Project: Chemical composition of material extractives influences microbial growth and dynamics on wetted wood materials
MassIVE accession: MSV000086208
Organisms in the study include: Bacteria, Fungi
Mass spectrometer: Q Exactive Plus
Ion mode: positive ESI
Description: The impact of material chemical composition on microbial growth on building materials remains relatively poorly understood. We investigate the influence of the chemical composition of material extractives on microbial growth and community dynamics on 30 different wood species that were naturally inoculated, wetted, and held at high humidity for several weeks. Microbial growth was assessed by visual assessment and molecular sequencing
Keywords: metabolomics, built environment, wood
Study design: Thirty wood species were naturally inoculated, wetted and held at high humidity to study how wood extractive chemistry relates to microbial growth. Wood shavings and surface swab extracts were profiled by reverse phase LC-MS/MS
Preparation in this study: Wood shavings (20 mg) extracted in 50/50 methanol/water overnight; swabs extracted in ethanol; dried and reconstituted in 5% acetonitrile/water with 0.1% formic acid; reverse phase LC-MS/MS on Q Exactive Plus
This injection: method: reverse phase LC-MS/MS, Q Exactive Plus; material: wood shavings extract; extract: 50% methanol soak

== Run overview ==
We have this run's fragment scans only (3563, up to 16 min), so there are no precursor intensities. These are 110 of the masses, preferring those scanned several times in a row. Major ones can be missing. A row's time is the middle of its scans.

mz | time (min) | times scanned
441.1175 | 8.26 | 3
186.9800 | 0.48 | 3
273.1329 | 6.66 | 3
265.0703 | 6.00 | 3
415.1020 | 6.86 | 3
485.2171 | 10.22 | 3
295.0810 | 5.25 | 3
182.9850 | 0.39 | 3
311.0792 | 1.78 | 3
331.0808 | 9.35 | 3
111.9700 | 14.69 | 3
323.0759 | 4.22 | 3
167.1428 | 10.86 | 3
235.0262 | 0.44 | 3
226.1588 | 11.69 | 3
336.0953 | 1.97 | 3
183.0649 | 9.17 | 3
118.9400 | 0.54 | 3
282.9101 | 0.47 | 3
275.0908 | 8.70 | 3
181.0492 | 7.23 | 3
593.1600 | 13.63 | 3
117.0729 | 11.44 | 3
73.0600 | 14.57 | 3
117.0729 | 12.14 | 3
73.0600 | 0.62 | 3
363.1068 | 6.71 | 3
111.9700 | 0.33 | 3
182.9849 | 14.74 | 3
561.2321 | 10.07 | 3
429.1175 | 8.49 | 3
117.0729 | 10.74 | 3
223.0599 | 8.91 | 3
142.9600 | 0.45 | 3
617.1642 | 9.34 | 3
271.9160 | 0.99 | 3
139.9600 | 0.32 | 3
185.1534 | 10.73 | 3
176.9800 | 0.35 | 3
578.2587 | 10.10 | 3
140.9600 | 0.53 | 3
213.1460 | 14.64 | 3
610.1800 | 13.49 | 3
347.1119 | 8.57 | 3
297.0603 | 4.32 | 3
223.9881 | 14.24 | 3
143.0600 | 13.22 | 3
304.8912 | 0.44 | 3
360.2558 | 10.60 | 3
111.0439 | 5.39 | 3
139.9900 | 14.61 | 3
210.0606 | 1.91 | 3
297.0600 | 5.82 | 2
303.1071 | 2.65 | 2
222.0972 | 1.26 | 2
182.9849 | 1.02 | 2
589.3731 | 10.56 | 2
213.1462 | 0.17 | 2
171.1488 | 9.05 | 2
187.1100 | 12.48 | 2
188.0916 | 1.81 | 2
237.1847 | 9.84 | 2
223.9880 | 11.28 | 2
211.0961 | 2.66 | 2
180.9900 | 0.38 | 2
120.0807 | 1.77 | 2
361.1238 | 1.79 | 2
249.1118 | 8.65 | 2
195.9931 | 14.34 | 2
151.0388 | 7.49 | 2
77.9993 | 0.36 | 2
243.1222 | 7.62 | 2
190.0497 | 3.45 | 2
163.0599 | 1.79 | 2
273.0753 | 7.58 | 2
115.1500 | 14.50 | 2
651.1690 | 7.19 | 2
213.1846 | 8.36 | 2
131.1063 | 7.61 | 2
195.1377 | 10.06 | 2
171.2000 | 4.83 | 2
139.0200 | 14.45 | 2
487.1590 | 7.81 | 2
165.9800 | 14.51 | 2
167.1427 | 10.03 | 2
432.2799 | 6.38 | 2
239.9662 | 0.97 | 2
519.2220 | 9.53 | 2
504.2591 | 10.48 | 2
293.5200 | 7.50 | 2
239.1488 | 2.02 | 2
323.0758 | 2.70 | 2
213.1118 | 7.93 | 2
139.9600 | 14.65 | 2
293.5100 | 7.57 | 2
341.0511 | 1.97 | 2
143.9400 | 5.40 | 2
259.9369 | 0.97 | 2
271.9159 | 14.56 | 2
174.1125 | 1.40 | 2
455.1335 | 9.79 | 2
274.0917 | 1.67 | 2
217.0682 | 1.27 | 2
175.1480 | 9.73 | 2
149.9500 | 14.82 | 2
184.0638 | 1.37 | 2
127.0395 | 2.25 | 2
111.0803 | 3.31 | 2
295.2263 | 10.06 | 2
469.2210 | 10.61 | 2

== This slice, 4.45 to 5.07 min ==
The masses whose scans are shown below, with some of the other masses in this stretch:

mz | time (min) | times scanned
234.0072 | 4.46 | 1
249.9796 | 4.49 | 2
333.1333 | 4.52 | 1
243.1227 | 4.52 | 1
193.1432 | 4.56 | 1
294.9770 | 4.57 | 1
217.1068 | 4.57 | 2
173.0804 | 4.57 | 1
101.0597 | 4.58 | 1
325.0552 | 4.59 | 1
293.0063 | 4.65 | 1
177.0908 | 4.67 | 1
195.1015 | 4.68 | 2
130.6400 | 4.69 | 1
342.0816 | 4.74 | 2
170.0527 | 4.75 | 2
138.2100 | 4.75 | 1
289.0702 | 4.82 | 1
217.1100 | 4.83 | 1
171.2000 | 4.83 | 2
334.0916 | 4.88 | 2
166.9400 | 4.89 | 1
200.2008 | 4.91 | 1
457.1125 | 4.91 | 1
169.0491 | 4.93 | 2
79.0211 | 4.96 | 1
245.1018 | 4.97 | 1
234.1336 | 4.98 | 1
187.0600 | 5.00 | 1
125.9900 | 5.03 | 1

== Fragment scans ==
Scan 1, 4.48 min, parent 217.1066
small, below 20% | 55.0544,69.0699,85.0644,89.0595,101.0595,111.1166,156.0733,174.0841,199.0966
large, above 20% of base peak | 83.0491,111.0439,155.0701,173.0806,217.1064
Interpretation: Ion formula C10H17O5+; adduct and structure open. Estimated probability 0.99.
Peak assignments: 217.1064 precursor; 173.0806 C8H13O4+ (loss of C2H4O); 155.0701 C8H11O3+ (loss of C2H6O2); 111.0439 C6H7O2+ (loss of C4H10O3); 101.0595 C5H9O2+ (loss of C5H8O3); 83.0491 C5H7O+ (loss of C5H10O4); 69.0699 C5H9+ (loss of C5H8O5)

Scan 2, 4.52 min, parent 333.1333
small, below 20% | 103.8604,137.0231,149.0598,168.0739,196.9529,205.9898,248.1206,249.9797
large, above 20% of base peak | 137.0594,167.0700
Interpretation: Ion formula C18H21O6+; adduct and structure open. Estimated probability 1.00.
Peak assignments: 167.0700 C9H11O3+ (loss of C9H10O3); 149.0598 C9H9O2+ (loss of C9H12O4); 137.0594 C8H9O2+ (loss of C10H12O4); 137.0231 C7H5O3+ (loss of C11H16O3)

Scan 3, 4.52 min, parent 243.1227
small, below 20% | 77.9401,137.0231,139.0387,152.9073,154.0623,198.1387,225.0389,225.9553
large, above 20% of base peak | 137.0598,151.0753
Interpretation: Tentative composition C12H19O5+. Estimated probability 0.52.
Peak assignments: 154.0623 C8H10O3+•; 151.0753 C9H11O2+ (loss of C3H8O3); 139.0387 C7H7O3+ (loss of C5H12O2); 137.0598 C8H9O2+ (loss of C4H10O3)
Ranked candidates for C12H18O5 [M+H]+: 0.14 COC(=O)CC1CCC(=O)C1=CC(OC)OC; 0.86 not listed

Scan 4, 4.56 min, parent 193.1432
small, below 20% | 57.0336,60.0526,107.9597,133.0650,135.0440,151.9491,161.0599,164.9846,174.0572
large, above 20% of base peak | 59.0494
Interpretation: Likely formula C9H20O4 ([M+H]+, ion C9H21O4+). Estimated probability 0.96. Likely class: Organooxygen compounds.
Peak assignments: 59.0494 C3H7O+ (loss of C6H14O3)
Ranked candidates for C9H20O4 [M+H]+: 0.26 2-[2-(2-hydroxypropoxy)propoxy]propan-1-ol, CC(O)COC(C)COC(C)CO; 0.03 3-[3-(3-hydroxypropoxy)propoxy]propan-1-ol, OCCCOCCCOCCCO; 0.71 not listed

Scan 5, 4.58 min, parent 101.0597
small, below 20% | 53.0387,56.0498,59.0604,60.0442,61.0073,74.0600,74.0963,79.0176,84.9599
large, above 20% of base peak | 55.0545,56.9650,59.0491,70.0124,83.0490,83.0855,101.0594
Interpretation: Likely formula C5H8O2 ([M+H]+, ion C5H9O2+). Estimated probability 0.96.
Peak assignments: 101.0594 precursor; 83.0490 C5H7O+ (loss of H2O); 59.0491 C3H7O+ (loss of C2H2O); 55.0545 C4H7+ (loss of CH2O2); 53.0387 C4H5+ (loss of CH4O2)
Ranked candidates for C5H8O2 [M+H]+: 0.18 Acetylacetone, CC(=O)CC(C)=O; 0.06 3,3-Dimethylacrylic acid, CC(C)=CC(=O)O; 0.05 Glutaraldehyde, O=CCCCC=O; 0.05 Gamma-Valerolactone, CC1CCC(=O)O1; 0.04 4-Oxopentanal, CC(=O)CCC=O; 0.62 not listed

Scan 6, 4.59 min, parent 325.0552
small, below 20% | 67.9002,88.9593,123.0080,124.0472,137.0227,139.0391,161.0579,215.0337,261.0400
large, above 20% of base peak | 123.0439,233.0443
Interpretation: The ion is best explained as C14H13O9+.
Peak assignments: 261.0400 C13H9O6+ (loss of CH2O2 + H2O); 233.0443 C12H9O5+ (loss of C2H4O4); 215.0337 C12H7O4+ (loss of C2H6O5); 139.0391 C7H7O3+ (loss of C7H6O6); 137.0227 C7H5O3+ (loss of C7H8O6); 123.0439 C7H7O2+

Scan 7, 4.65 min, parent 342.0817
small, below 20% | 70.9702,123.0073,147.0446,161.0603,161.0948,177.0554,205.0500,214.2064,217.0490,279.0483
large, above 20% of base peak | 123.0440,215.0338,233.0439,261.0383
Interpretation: Tentative composition C14H16NO9+. Estimated probability 0.58.
Peak assignments: 279.0483 C13H11O7+ (loss of CH5NO2); 261.0383 C13H9O6+; 233.0439 C12H9O5+ (loss of C2H7NO4); 217.0490 C12H9O4+ (loss of C2H7NO5); 215.0338 C12H7O4+; 205.0500 C11H9O4+ (loss of C3H7NO5); 177.0554 C10H9O3+ (loss of C4H7NO6); 161.0603 C10H9O2+ (loss of C4H7NO7); 147.0446 C9H7O2+ (loss of C5H9NO7); 123.0440 C7H7O2+

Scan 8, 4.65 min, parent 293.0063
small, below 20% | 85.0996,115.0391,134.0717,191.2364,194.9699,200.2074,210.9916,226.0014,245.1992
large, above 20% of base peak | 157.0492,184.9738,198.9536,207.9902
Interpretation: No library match. Tentative formulas, best first: C8H9N2O8S+, score 0.13. Fragments with one fitting formula: 115.0391 C5H7O3+.

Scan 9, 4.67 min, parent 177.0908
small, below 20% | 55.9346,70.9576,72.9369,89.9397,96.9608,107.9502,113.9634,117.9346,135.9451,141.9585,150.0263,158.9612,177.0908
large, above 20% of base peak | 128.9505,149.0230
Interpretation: Tentative composition C11H13O2+. May be an in-source fragment. Some main peaks are unassigned, so the spectrum may be mixed.

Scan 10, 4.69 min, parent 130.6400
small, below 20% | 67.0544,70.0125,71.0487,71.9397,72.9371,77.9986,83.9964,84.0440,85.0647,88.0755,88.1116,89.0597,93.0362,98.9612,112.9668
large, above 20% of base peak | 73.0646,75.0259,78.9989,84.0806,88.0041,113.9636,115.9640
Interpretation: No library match. No confident formula.

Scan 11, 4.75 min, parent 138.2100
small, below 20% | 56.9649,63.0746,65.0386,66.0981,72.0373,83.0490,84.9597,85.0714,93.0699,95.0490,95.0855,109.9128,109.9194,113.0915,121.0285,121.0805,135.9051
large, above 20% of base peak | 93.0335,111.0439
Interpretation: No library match. No confident formula.

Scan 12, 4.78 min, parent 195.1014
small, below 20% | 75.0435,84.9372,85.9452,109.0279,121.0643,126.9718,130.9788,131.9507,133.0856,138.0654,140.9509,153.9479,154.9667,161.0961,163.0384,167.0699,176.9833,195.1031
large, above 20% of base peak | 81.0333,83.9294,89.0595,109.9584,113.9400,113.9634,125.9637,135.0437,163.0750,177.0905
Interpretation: Likely formula C11H14O3 ([M+H]+, ion C11H15O3+). Estimated probability 0.92.
Peak assignments: 195.1031 precursor; 177.0905 C11H13O2+ (loss of H2O); 167.0699 C9H11O3+ (loss of C2H4); 163.0750 C10H11O2+ (loss of CH4O); 135.0437 C8H7O2+ (loss of C3H8O); 121.0643 C8H9O+ (loss of C3H6O2); 109.0279 C6H5O2+ (loss of C5H10O); 81.0333 C5H5O+ (loss of C6H10O2); 75.0435 C3H7O2+ (loss of C8H8O)

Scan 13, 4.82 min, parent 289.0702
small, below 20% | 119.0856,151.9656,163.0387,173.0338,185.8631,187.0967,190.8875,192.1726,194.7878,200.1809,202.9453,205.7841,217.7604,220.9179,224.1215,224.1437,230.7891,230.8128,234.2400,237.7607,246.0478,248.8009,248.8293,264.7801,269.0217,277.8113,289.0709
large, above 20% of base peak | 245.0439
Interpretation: Tentative composition C15H13O6+. Estimated probability 0.84.
Peak assignments: 289.0709 precursor; 245.0439 C13H9O5+ (loss of C2H4O)
Ranked candidates for C15H12O6 [M+H]+: 0.14 Methylswertianin, COc1cc(O)c2c(=O)c3c(O)c(OC)ccc3oc2c1; 0.86 not listed

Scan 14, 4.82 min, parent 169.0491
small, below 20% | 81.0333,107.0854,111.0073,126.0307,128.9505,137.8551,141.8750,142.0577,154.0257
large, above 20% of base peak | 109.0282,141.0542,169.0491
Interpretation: Likely formula C8H8O4 ([M+H]+, ion C8H9O4+). Estimated probability 0.82.
Peak assignments: 169.0491 precursor; 141.0542 C7H9O3+ (loss of CO); 126.0307 C6H6O3+•; 109.0282 C6H5O2+ (loss of C2H4O2); 81.0333 C5H5O+ (loss of C3H4O3)

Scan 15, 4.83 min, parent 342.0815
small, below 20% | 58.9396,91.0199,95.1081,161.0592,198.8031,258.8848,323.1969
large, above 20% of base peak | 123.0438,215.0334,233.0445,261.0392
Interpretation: Tentative composition C14H16NO9+. Estimated probability 0.58.
Peak assignments: 261.0392 C13H9O6+; 233.0445 C12H9O5+ (loss of C2H7NO4); 215.0334 C12H7O4+; 161.0592 C10H9O2+ (loss of C4H7NO7); 123.0438 C7H7O2+

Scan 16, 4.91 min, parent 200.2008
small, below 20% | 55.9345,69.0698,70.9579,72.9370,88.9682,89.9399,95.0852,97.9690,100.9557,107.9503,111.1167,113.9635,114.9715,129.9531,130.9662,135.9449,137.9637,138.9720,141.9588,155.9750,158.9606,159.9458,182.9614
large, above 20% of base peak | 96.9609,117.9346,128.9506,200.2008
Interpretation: Tentative composition C12H26NO+. The call may need more than this one scan. Some main peaks are unassigned, so the spectrum may be mixed.

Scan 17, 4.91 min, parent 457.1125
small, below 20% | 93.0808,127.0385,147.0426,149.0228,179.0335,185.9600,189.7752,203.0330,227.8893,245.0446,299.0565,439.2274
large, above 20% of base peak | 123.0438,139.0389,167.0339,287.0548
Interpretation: Tentative composition C23H21O10+. Estimated probability 0.81.
Peak assignments: 287.0548 C15H11O6+ (loss of C8H10O4); 245.0446 C13H9O5+; 203.0330 C11H7O4+; 179.0335 C9H7O4+; 167.0339 C8H7O4+; 149.0228 C8H5O3+; 139.0389 C7H7O3+; 127.0385 C6H7O3+; 123.0438 C7H7O2+

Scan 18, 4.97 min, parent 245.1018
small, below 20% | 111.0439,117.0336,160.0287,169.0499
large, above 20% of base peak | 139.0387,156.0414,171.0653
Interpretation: Likely formula C11H16O6 ([M+H]+, ion C11H17O6+). Estimated probability 0.96.
Peak assignments: 171.0653 C8H11O4+ (loss of C3H6O2); 169.0499 C8H9O4+ (loss of C3H8O2); 156.0414 C7H8O4+•; 139.0387 C7H7O3+ (loss of C4H10O3); 117.0336 C8H5O+; 111.0439 C6H7O2+ (loss of C5H10O4)
Ranked candidates for C11H16O6 [M+H]+: 0.15 3-(4-hydroxy-3,5-dimethoxyphenoxy)propane-1,2-diol, COc1cc(OCC(O)CO)cc(OC)c1O; 0.03 COc1cc(O)cc(OC)c1OCC(O)CO (in silico); 0.82 not listed

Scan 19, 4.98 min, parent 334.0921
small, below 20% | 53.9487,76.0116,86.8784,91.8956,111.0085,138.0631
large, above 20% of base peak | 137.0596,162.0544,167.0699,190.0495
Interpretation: Tentative composition C16H16NO7+. Estimated probability 0.71.
Peak assignments: 190.0495 C10H8NO3+ (loss of C6H8O4); 167.0699 C9H11O3+ (loss of C7H5NO4); 162.0544 C9H8NO2+ (loss of C7H8O5); 137.0596 C8H9O2+ (loss of C8H7NO5); 111.0085 C5H3O3+

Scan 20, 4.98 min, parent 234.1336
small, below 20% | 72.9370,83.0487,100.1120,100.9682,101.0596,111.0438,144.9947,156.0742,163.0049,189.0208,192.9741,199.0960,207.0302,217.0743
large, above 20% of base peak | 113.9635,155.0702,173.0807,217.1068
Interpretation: [M+NH4]+ of C10H16O5; best candidate, uncertain: Lactone G (AA-DEG), O=C1CCCCC(=O)OCCOCCO1. Estimated probability 0.52.
Peak assignments: 217.1068 C10H17O5+ (loss of NH3); 173.0807 C8H13O4+ (loss of C2H7NO); 155.0702 C8H11O3+; 111.0438 C6H7O2+
Ranked candidates for C10H16O5 [M+NH4]+: 0.52 Lactone G (AA-DEG), O=C1CCCCC(=O)OCCOCCO1; 0.48 not listed

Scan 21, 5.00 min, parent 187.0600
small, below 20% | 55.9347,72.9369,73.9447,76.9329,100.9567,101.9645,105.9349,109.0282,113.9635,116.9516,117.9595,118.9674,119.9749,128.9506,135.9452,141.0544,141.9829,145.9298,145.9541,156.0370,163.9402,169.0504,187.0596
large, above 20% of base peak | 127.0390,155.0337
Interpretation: Likely formula C8H10O5 ([M+H]+, ion C8H11O5+). Estimated probability 0.98.
Peak assignments: 187.0596 precursor; 155.0337 C7H7O4+ (loss of CH4O); 141.0544 C7H9O3+ (loss of CH2O2); 127.0390 C6H7O3+ (loss of C2H4O2)
Ranked candidates for C8H10O5 [M+H]+: 0.32 methyl 2-(3-methoxy-5-oxo-2H-furan-2-yl)acetate, COC(=O)CC1OC(=O)C=C1OC; 0.04 methyl 5-hydroxy-4,5-dimethyl-2-oxofuran-3-carboxylate, COC(=O)C1=C(C)C(C)(O)OC1=O; 0.64 not listed

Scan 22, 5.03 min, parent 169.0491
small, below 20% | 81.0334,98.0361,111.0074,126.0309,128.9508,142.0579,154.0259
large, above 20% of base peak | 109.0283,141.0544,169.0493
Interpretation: Likely formula C8H8O4 ([M+H]+, ion C8H9O4+). Estimated probability 0.83.
Peak assignments: 169.0493 precursor; 141.0544 C7H9O3+ (loss of CO); 126.0309 C6H6O3+•; 109.0283 C6H5O2+ (loss of C2H4O2); 81.0334 C5H5O+ (loss of C3H4O3)

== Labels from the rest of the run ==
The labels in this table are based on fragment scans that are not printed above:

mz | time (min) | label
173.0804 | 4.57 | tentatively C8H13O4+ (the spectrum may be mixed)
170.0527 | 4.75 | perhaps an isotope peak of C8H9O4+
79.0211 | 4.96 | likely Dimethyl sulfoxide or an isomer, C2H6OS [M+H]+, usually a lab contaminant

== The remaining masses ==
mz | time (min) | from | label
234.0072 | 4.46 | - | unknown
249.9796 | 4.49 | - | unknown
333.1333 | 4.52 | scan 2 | C18H21O6+
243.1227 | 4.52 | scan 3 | tentatively C12H19O5+
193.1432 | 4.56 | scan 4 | probably C9H20O4 [M+H]+
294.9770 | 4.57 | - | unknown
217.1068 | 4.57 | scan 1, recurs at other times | C10H17O5+ (perhaps background, or a peak's tail)
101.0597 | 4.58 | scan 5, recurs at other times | probably C5H8O2 [M+H]+ (perhaps background, or a peak's tail)
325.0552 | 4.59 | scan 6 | C14H13O9+
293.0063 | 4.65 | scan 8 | unknown
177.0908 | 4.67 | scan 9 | tentatively C11H13O2+ (the spectrum may be mixed)
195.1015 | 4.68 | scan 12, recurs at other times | probably C11H14O3 [M+H]+ (perhaps background, or a peak's tail)
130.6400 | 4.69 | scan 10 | unknown
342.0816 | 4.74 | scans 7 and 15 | tentatively C14H16NO9+
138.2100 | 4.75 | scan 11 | unknown
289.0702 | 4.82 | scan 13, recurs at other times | tentatively C15H13O6+ (perhaps background, or a peak's tail)
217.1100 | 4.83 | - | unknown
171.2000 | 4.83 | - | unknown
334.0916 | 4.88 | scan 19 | tentatively C16H16NO7+
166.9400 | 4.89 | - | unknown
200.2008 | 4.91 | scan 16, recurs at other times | tentatively C12H26NO+ (the spectrum may be mixed) (perhaps background, or a peak's tail)
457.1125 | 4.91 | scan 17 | tentatively C23H21O10+
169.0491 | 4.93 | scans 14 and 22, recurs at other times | probably C8H8O4 [M+H]+ (perhaps background, or a peak's tail)
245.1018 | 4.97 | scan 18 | probably C11H16O6 [M+H]+
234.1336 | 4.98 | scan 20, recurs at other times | tentatively Lactone G (AA-DEG), C10H16O5 [M+NH4]+, usually a lab contaminant (perhaps background, or a peak's tail)
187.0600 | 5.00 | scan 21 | probably C8H10O5 [M+H]+
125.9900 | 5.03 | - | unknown